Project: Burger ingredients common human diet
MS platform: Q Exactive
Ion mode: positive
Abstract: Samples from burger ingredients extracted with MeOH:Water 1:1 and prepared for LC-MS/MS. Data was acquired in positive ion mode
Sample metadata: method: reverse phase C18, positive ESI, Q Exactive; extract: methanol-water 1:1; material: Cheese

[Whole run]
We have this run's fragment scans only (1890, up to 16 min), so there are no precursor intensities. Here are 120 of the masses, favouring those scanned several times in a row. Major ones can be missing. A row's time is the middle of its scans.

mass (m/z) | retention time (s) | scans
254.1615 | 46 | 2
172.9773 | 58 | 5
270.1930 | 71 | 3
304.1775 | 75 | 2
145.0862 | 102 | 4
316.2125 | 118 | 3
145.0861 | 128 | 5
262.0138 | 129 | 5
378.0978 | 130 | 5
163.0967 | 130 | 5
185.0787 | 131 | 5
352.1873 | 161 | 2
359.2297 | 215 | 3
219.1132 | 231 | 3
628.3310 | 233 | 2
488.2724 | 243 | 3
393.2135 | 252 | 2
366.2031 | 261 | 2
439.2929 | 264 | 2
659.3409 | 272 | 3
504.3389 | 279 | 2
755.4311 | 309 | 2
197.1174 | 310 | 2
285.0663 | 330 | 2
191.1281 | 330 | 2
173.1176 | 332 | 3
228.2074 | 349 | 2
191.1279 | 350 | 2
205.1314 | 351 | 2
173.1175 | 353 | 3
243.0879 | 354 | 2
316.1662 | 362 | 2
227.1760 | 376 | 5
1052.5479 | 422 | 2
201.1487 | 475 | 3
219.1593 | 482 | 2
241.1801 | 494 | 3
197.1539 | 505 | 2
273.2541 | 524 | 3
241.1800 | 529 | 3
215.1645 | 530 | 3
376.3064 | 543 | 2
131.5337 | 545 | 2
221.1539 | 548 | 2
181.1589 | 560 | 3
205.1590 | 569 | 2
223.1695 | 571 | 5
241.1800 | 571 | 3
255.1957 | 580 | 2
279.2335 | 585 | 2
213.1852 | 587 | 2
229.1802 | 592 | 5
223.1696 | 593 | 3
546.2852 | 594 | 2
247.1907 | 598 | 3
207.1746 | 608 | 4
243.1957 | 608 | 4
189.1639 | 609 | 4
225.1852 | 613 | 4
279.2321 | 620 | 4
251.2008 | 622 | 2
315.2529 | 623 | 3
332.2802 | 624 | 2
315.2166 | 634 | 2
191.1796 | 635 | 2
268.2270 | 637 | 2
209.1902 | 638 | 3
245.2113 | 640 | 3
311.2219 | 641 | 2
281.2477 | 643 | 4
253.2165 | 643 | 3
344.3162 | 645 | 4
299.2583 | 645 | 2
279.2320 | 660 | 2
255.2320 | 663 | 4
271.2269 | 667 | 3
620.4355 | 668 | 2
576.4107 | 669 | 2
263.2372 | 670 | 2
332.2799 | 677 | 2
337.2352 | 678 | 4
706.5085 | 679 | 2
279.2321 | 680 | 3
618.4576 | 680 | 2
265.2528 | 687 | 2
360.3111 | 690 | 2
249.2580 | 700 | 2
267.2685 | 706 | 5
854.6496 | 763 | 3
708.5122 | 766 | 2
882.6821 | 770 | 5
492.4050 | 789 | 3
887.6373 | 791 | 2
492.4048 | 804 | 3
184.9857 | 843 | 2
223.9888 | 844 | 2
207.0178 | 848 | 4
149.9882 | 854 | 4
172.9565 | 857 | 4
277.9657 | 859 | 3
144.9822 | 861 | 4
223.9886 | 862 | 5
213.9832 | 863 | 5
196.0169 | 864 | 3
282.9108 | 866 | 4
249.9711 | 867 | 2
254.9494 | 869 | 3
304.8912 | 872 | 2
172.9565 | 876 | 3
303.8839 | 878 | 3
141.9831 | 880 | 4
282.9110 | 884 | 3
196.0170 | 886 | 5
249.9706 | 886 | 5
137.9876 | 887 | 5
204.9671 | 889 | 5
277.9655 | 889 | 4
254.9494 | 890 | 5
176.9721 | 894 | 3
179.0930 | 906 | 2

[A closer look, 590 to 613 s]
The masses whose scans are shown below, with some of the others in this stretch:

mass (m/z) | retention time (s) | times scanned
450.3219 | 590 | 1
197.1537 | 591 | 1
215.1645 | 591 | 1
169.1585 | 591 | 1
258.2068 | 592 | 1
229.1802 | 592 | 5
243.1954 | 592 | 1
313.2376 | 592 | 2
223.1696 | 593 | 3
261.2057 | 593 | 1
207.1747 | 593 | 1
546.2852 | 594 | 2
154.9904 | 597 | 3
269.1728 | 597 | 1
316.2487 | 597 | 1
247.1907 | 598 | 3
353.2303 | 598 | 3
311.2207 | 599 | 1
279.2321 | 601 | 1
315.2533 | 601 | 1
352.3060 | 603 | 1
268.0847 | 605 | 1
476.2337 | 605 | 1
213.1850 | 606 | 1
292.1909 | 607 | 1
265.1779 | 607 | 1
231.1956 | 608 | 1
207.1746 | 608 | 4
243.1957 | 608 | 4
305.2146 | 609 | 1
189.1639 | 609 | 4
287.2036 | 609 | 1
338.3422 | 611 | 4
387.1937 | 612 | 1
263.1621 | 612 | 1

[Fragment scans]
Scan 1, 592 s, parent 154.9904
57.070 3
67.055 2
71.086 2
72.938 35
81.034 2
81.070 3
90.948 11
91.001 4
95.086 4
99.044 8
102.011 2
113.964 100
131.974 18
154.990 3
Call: Reads as inorganic or metal-containing ion. Confidence 0.80.

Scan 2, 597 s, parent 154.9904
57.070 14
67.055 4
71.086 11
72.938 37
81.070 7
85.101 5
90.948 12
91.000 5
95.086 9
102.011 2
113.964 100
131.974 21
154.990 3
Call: Reads as inorganic or metal-containing ion. Confidence 0.80.

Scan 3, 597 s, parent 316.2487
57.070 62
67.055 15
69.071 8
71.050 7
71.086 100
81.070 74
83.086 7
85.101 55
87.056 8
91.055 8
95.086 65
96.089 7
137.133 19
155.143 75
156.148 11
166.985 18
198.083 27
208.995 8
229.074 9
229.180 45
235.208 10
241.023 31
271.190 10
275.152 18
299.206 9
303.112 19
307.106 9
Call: Composition C17H34NO4+; not identified further. Confidence 0.98.
Peak assignments:
- 57.070 C4H9+
- 67.055 C5H7+
- 69.071 C5H9+
- 71.086 C5H11+
- 81.070 C6H9+
- 83.086 C6H11+
- 85.101 C6H13+
- 91.055 C7H7+
- 95.086 C7H11+
- 137.133 C10H17+ (loss of C7H17NO4)
- 155.143 C10H19O+ (loss of C7H15NO3)
- 229.180 C13H25O3+ (loss of C4H9NO)
- 271.190 C15H27O4+ (loss of C2H7N)

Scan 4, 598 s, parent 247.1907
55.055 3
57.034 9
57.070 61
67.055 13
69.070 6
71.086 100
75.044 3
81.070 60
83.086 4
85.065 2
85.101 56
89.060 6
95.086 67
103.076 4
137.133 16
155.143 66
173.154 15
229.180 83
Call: Likely the lipid MG 10:0 (C13H26O4, [M+H]+). Confidence 0.85.
Peak assignments:
- 57.034 C3H5O+ (loss of C10H22O3)
- 57.070 C4H9+ (loss of C9H18O4)
- 67.055 C5H7+
- 69.070 C5H9+ (loss of C8H18O4)
- 71.086 C5H11+ (loss of C8H16O4)
- 81.070 C6H9+
- 85.101 C6H13+ (loss of C7H14O4)
- 89.060 C4H9O2+ (loss of C9H18O2)
- 95.086 C7H11+
- 103.076 C5H11O2+ (loss of C8H16O2)
- 137.133 C10H17+
- 155.143 C10H19O+ (loss of C3H8O3)
- 173.154 C10H21O2+ (loss of C3H6O2)
- 229.180 C13H25O3+ (loss of H2O)

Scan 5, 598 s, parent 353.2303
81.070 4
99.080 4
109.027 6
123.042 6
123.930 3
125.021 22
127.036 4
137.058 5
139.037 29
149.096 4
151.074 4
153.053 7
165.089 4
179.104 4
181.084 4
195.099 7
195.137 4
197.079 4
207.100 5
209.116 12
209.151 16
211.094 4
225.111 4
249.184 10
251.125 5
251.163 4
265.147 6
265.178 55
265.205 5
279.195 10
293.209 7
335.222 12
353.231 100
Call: Tentative composition C18H34NaO5+. Another ion of the same compound would help confirm this. Confidence 0.83.
Peak assignments:
- 81.070 C6H9+
- 99.080 C6H11O+
- 109.027 C4H6NaO2+
- 123.042 C5H8NaO2+
- 125.021 C4H6NaO3+
- 127.036 C4H8NaO3+
- 137.058 C6H10NaO2+
- 139.037 C5H8NaO3+
- 149.096 C10H13O+
- 151.074 C7H12NaO2+
- 153.053 C6H10NaO3+
- 165.089 C8H14NaO2+ (loss of C10H20O3)
- 179.104 C9H16NaO2+ (loss of C9H18O3)
- 181.084 C8H14NaO3+ (loss of C10H20O2)
- 195.099 C9H16NaO3+ (loss of C9H18O2)
- 195.137 C10H20NaO2+ (loss of C8H14O3)
- 197.079 C8H14NaO4+ (loss of C10H20O)
- 207.100 C10H16NaO3+ (loss of C8H18O2)
- 209.116 C10H18NaO3+ (loss of C8H16O2)
- 209.151 C11H22NaO2+ (loss of C7H12O3)
- 211.094 C9H16NaO4+ (loss of C9H18O)
- 225.111 C10H18NaO4+ (loss of C8H16O)
- 249.184 C14H26NaO2+ (loss of C4H8O3)
- 251.125 C12H20NaO4+ (loss of C6H14O)
- 251.163 C13H24NaO3+ (loss of C5H10O2)
- 265.178 C14H26NaO3+ (loss of C4H8O2)
- 279.195 C17H27O3+
- 293.209 C16H30NaO3+ (loss of C2H4O2)
- 353.231 C18H34NaO5+ precursor

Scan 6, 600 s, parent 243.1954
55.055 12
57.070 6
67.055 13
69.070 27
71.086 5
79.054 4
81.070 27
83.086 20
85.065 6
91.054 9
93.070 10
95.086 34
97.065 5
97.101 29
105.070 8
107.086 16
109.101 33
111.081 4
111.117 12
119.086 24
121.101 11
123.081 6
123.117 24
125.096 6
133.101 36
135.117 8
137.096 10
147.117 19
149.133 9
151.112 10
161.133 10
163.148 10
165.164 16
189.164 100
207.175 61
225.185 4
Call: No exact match. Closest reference: 16-hydroxypalmitic acid, O=C(O)CCCCCCCCCCCCCCCO ([M+H]+ 273.2424), shifted by -30.0470 (-C2H6). (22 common, 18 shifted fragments) So [M+H]+ of C14H26O3. The link is tentative.
Peak assignments:
- 55.055 C4H7+ (loss of C10H20O3)
- 57.070 C4H9+ (loss of C10H18O3)
- 67.055 C5H7+ (loss of C9H20O3)
- 69.070 C5H9+ (loss of C9H18O3)
- 71.086 C5H11+ (loss of C9H16O3)
- 79.054 C6H7+
- 81.070 C6H9+ (loss of C8H18O3)
- 83.086 C6H11+ (loss of C8H16O3)
- 85.065 C5H9O+ (loss of C9H18O2)
- 91.054 C7H7+
- 93.070 C7H9+
- 95.086 C7H11+ (loss of C7H16O3)
- 97.065 C6H9O+ (loss of C8H18O2)
- 97.101 C7H13+ (loss of C7H14O3)
- 105.070 C8H9+
- 107.086 C8H11+
- 109.101 C8H13+ (loss of C6H14O3)
- 111.081 C7H11O+ (loss of C7H16O2)
- 111.117 C8H15+ (loss of C6H12O3)
- 119.086 C9H11+
- 121.101 C9H13+
- 123.081 C8H11O+
- 123.117 C9H15+ (loss of C5H12O3)
- 125.096 C8H13O+ (loss of C6H14O2)
- 133.101 C10H13+
- 147.117 C11H15+
- 149.133 C11H17+
- 163.148 C12H19+
- 165.164 C12H21+ (loss of C2H6O3)
- 189.164 C14H21+ (loss of 3 H2O)
- 207.175 C14H23O+ (loss of 2 H2O)
- 225.185 C14H25O2+ (loss of H2O)

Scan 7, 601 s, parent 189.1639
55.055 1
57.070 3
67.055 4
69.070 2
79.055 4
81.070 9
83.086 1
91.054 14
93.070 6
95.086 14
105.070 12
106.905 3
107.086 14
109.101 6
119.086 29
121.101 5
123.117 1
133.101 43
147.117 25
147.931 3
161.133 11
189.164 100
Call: Composition C14H21+; not identified further. Confidence 1.00.
Peak assignments:
- 57.070 C4H9+ (loss of C10H12)
- 67.055 C5H7+ (loss of C9H14)
- 69.070 C5H9+ (loss of C9H12)
- 79.055 C6H7+ (loss of C8H14)
- 81.070 C6H9+ (loss of C8H12)
- 91.054 C7H7+ (loss of C7H14)
- 93.070 C7H9+ (loss of C7H12)
- 95.086 C7H11+ (loss of C7H10)
- 105.070 C8H9+ (loss of C6H12)
- 107.086 C8H11+ (loss of C6H10)
- 109.101 C8H13+ (loss of C6H8)
- 119.086 C9H11+ (loss of C5H10)
- 121.101 C9H13+ (loss of C5H8)
- 133.101 C10H13+ (loss of C4H8)
- 147.117 C11H15+ (loss of C3H6)
- 161.133 C12H17+ (loss of C2H4)
- 189.164 C14H21+ precursor

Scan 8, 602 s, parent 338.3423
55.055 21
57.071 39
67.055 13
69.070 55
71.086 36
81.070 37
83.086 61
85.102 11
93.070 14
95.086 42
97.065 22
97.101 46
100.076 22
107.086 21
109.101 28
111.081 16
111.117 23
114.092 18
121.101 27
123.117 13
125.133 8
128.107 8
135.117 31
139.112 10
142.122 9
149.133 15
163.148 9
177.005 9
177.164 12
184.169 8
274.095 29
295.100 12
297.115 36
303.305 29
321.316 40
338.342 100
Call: C22H44NO+; most likely C22H43NO as [M+H]+. No structure assigned. Confidence 0.93. Class: Fatty Acyls.
Peak assignments:
- 55.055 C4H7+
- 57.071 C4H9+
- 67.055 C5H7+
- 69.070 C5H9+
- 71.086 C5H11+
- 81.070 C6H9+
- 83.086 C6H11+
- 85.102 C6H13+
- 93.070 C7H9+
- 95.086 C7H11+
- 97.065 C6H9O+
- 97.101 C7H13+
- 100.076 C5H10NO+
- 107.086 C8H11+
- 109.101 C8H13+
- 111.081 C7H11O+
- 111.117 C8H15+
- 114.092 C6H12NO+
- 121.101 C9H13+
- 123.117 C9H15+
- 125.133 C9H17+
- 128.107 C7H14NO+
- 135.117 C10H15+
- 139.112 C9H15O+ (loss of C13H29N)
- 142.122 C8H16NO+ (loss of C14H28)
- 149.133 C11H17+
- 163.148 C12H19+
- 177.164 C13H21+
- 184.169 C11H22NO+ (loss of C11H22)
- 303.305 C22H39+ (loss of H2O + NH3)
- 321.316 C22H41O+ (loss of NH3)
- 338.342 C22H44NO+ precursor

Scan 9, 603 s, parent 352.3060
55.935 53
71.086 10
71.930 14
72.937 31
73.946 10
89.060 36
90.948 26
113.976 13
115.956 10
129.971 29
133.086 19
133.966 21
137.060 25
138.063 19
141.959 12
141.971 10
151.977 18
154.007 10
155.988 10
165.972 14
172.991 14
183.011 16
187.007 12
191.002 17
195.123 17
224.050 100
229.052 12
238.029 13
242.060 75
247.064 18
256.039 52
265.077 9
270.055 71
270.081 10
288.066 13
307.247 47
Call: Tentative composition C18H42NO5+. This spectrum alone may not be enough to confirm it. Some main peaks are unassigned, so the spectrum may be mixed.

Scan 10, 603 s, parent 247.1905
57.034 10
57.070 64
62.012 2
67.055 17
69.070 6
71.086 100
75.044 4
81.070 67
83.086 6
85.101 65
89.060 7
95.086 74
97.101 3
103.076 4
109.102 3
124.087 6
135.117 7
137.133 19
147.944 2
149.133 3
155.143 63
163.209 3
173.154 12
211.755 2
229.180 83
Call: Likely the lipid MG 10:0 (C13H26O4, [M+H]+). Confidence 0.85.
Peak assignments:
- 57.034 C3H5O+ (loss of C10H22O3)
- 57.070 C4H9+ (loss of C9H18O4)
- 67.055 C5H7+
- 69.070 C5H9+ (loss of C8H18O4)
- 71.086 C5H11+ (loss of C8H16O4)
- 81.070 C6H9+
- 83.086 C6H11+ (loss of C7H16O4)
- 85.101 C6H13+ (loss of C7H14O4)
- 89.060 C4H9O2+ (loss of C9H18O2)
- 95.086 C7H11+
- 103.076 C5H11O2+ (loss of C8H16O2)
- 135.117 C10H15+
- 137.133 C10H17+
- 155.143 C10H19O+ (loss of C3H8O3)
- 173.154 C10H21O2+ (loss of C3H6O2)
- 229.180 C13H25O3+ (loss of H2O)

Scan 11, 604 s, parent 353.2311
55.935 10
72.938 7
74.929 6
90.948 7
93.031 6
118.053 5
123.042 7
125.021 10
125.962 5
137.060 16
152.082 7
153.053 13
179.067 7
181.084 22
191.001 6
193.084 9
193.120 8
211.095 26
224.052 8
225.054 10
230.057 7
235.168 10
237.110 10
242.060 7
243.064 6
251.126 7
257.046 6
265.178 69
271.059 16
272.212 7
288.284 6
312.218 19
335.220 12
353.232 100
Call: Tentative composition C20H33O5+. A better scan would help confirm this.

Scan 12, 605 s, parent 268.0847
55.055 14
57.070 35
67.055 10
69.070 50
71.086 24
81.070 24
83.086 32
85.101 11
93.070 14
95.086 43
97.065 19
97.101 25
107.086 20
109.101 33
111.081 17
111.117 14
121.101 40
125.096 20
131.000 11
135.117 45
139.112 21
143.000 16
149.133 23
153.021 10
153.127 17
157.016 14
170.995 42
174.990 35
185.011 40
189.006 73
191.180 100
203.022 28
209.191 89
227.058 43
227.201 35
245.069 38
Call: By mass alone: 139.112 C9H15O+, 135.117 C10H15+, 125.096 C8H13O+, 121.101 C9H13+, 111.117 C8H15+, 111.081 C7H11O+, 109.101 C8H13+, 107.086 C8H11+, 97.101 C7H13+, 97.065 C6H9O+, 95.086 C7H11+, 93.070 C7H9+, 85.101 C6H13+, 83.086 C6H11+, 81.070 C6H9+, 71.086 C5H11+, 69.070 C5H9+, 67.055 C5H7+, 57.070 C4H9+, 55.055 C4H7+.

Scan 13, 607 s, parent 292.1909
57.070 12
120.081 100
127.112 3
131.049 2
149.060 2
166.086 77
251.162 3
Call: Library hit: Phe-C8:0; C17H25NO3; [M+H]+; CCCCCCCC(=O)NC(Cc1ccccc1)C(=O)O.
Peak assignments:
- 57.070 C4H9+
- 120.081 C8H10N+ phenylalanine immonium
- 127.112 C8H15O+ (loss of C9H11NO2)
- 131.049 C9H7O+ (loss of C8H19NO2)
- 149.060 C9H9O2+ (loss of C8H17NO)
- 166.086 C9H12NO2+ (loss of C8H14O)

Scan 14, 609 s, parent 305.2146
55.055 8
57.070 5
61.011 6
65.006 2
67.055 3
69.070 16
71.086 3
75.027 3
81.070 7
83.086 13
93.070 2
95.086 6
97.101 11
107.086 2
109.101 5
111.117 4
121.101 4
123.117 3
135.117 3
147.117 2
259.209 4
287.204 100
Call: C16H33O3S+; most likely C16H32O3S as [M+H]+. No structure assigned. Confidence 0.96.
Peak assignments:
- 55.055 C4H7+
- 57.070 C4H9+
- 61.011 C2H5S+
- 69.070 C5H9+
- 81.070 C6H9+
- 83.086 C6H11+
- 95.086 C7H11+
- 97.101 C7H13+
- 109.101 C8H13+
- 121.101 C9H13+
- 287.204 C16H31O2S+ (loss of H2O)

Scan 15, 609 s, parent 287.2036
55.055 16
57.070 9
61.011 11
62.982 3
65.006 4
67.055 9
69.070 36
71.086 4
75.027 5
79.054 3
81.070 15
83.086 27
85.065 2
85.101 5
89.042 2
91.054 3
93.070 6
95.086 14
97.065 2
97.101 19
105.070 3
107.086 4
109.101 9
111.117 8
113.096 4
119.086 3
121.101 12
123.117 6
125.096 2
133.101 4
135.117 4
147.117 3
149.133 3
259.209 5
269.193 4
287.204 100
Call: Appears at about the same time as scan 14, and together they fit one molecule, C16H32O3S, as [M+H]+ there and [M+H-H2O]+ here. Going by this scan only: Candidate ion formulas, none certain: C16H31O2S+, score 0.87. If C16H31O2S+: assigned product ions: 269.193 C16H29OS+, 259.209 C15H31OS+, 149.133 C11H17+, 147.117 C11H15+, 135.117 C10H15+, 133.101 C10H13+, 125.096 C8H13O+, 123.117 C9H15+, 121.101 C9H13+, 119.086 C9H11+, 113.096 C7H13O+, 111.117 C8H15+, 109.101 C8H13+, 107.086 C8H11+, 105.070 C8H9+, 97.101 C7H13+, 97.065 C6H9O+, 95.086 C7H11+, 93.070 C7H9+, 91.054 C7H7+, 89.042 C4H9S+, 85.101 C6H13+, 85.065 C5H9O+, 83.086 C6H11+, 81.070 C6H9+, 79.054 C6H7+, 75.027 C3H7S+, 71.086 C5H11+, 69.070 C5H9+, 67.055 C5H7+, 65.006 CH5OS+, 61.011 C2H5S+, 57.070 C4H9+, 55.055 C4H7+. Neutral losses: CO to 259.209.

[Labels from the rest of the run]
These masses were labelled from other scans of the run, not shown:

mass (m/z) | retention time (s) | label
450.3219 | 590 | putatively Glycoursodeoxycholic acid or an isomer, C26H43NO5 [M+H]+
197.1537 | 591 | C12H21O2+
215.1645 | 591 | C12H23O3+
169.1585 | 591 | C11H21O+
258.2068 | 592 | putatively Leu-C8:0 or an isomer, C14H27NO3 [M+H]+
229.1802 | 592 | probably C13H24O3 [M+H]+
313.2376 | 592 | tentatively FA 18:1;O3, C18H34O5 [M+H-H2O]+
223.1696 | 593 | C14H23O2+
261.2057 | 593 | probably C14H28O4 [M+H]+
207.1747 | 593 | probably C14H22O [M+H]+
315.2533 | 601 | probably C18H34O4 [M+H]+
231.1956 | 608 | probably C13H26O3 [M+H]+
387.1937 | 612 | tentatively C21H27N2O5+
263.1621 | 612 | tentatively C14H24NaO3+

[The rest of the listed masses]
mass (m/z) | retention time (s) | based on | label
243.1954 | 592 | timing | probably [M+H-H2O]+ of the molecule that gives 261.2057 (C14H28O4)
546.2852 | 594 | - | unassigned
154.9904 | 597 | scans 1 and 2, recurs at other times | probably an inorganic or metal-containing ion (perhaps background, or a peak's tail)
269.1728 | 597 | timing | probably [M+Na]+ of the molecule that gives 247.1907 (likely MG 10:0)
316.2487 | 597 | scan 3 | C17H34NO4+
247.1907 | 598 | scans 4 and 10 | likely MG 10:0, C13H26O4 [M+H]+
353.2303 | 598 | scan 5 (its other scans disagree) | tentatively C18H34NaO5+
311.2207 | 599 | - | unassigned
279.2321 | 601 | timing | probably [M+H-2H2O]+ of the molecule that gives 315.2533 (C18H34O4)
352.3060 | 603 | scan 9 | tentatively C18H42NO5+ (the spectrum may be mixed)
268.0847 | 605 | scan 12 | unassigned
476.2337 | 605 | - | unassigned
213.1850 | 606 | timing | probably [M+H-H2O]+ of the molecule that gives 231.1956 (C13H26O3)
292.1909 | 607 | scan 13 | putatively Phe-C8:0, C17H25NO3 [M+H]+
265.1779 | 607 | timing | probably [M+Na]+ of the molecule that gives 243.1957 (C14H26O3)
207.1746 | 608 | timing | probably [M+H-2H2O]+ of the molecule that gives 243.1957 (C14H26O3)
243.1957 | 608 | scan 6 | probably C14H26O3 [M+H]+
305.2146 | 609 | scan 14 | probably C16H32O3S [M+H]+
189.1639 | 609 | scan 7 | C14H21+
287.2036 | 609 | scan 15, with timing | probably [M+H-H2O]+ of the molecule that gives 305.2146 (C16H32O3S)
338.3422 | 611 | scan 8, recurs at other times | probably C22H43NO [M+H]+ (perhaps background, or a peak's tail)

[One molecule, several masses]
- At 593 s, 2 masses probably come from one molecule, C14H28O4: 261.2057 [M+H]+ and 243.1954 [M+H-H2O]+.
- At 598 s, 2 masses probably come from one molecule, likely MG 10:0 (C13H26O4): 247.1907 [M+H]+ and 269.1728 [M+Na]+.
- At 601 s, 2 masses probably come from one molecule, C18H34O4: 315.2533 [M+H]+ and 279.2321 [M+H-2H2O]+.
- At 608 s, 2 masses probably come from one molecule, C13H26O3: 231.1956 [M+H]+ and 213.1850 [M+H-H2O]+.
- At 608 s, 3 masses probably come from one molecule, C14H26O3: 243.1957 [M+H]+, 265.1779 [M+Na]+ and 207.1746 [M+H-2H2O]+.
- At 609 s, 2 masses probably come from one molecule, C16H32O3S: 305.2146 [M+H]+ and 287.2036 [M+H-H2O]+.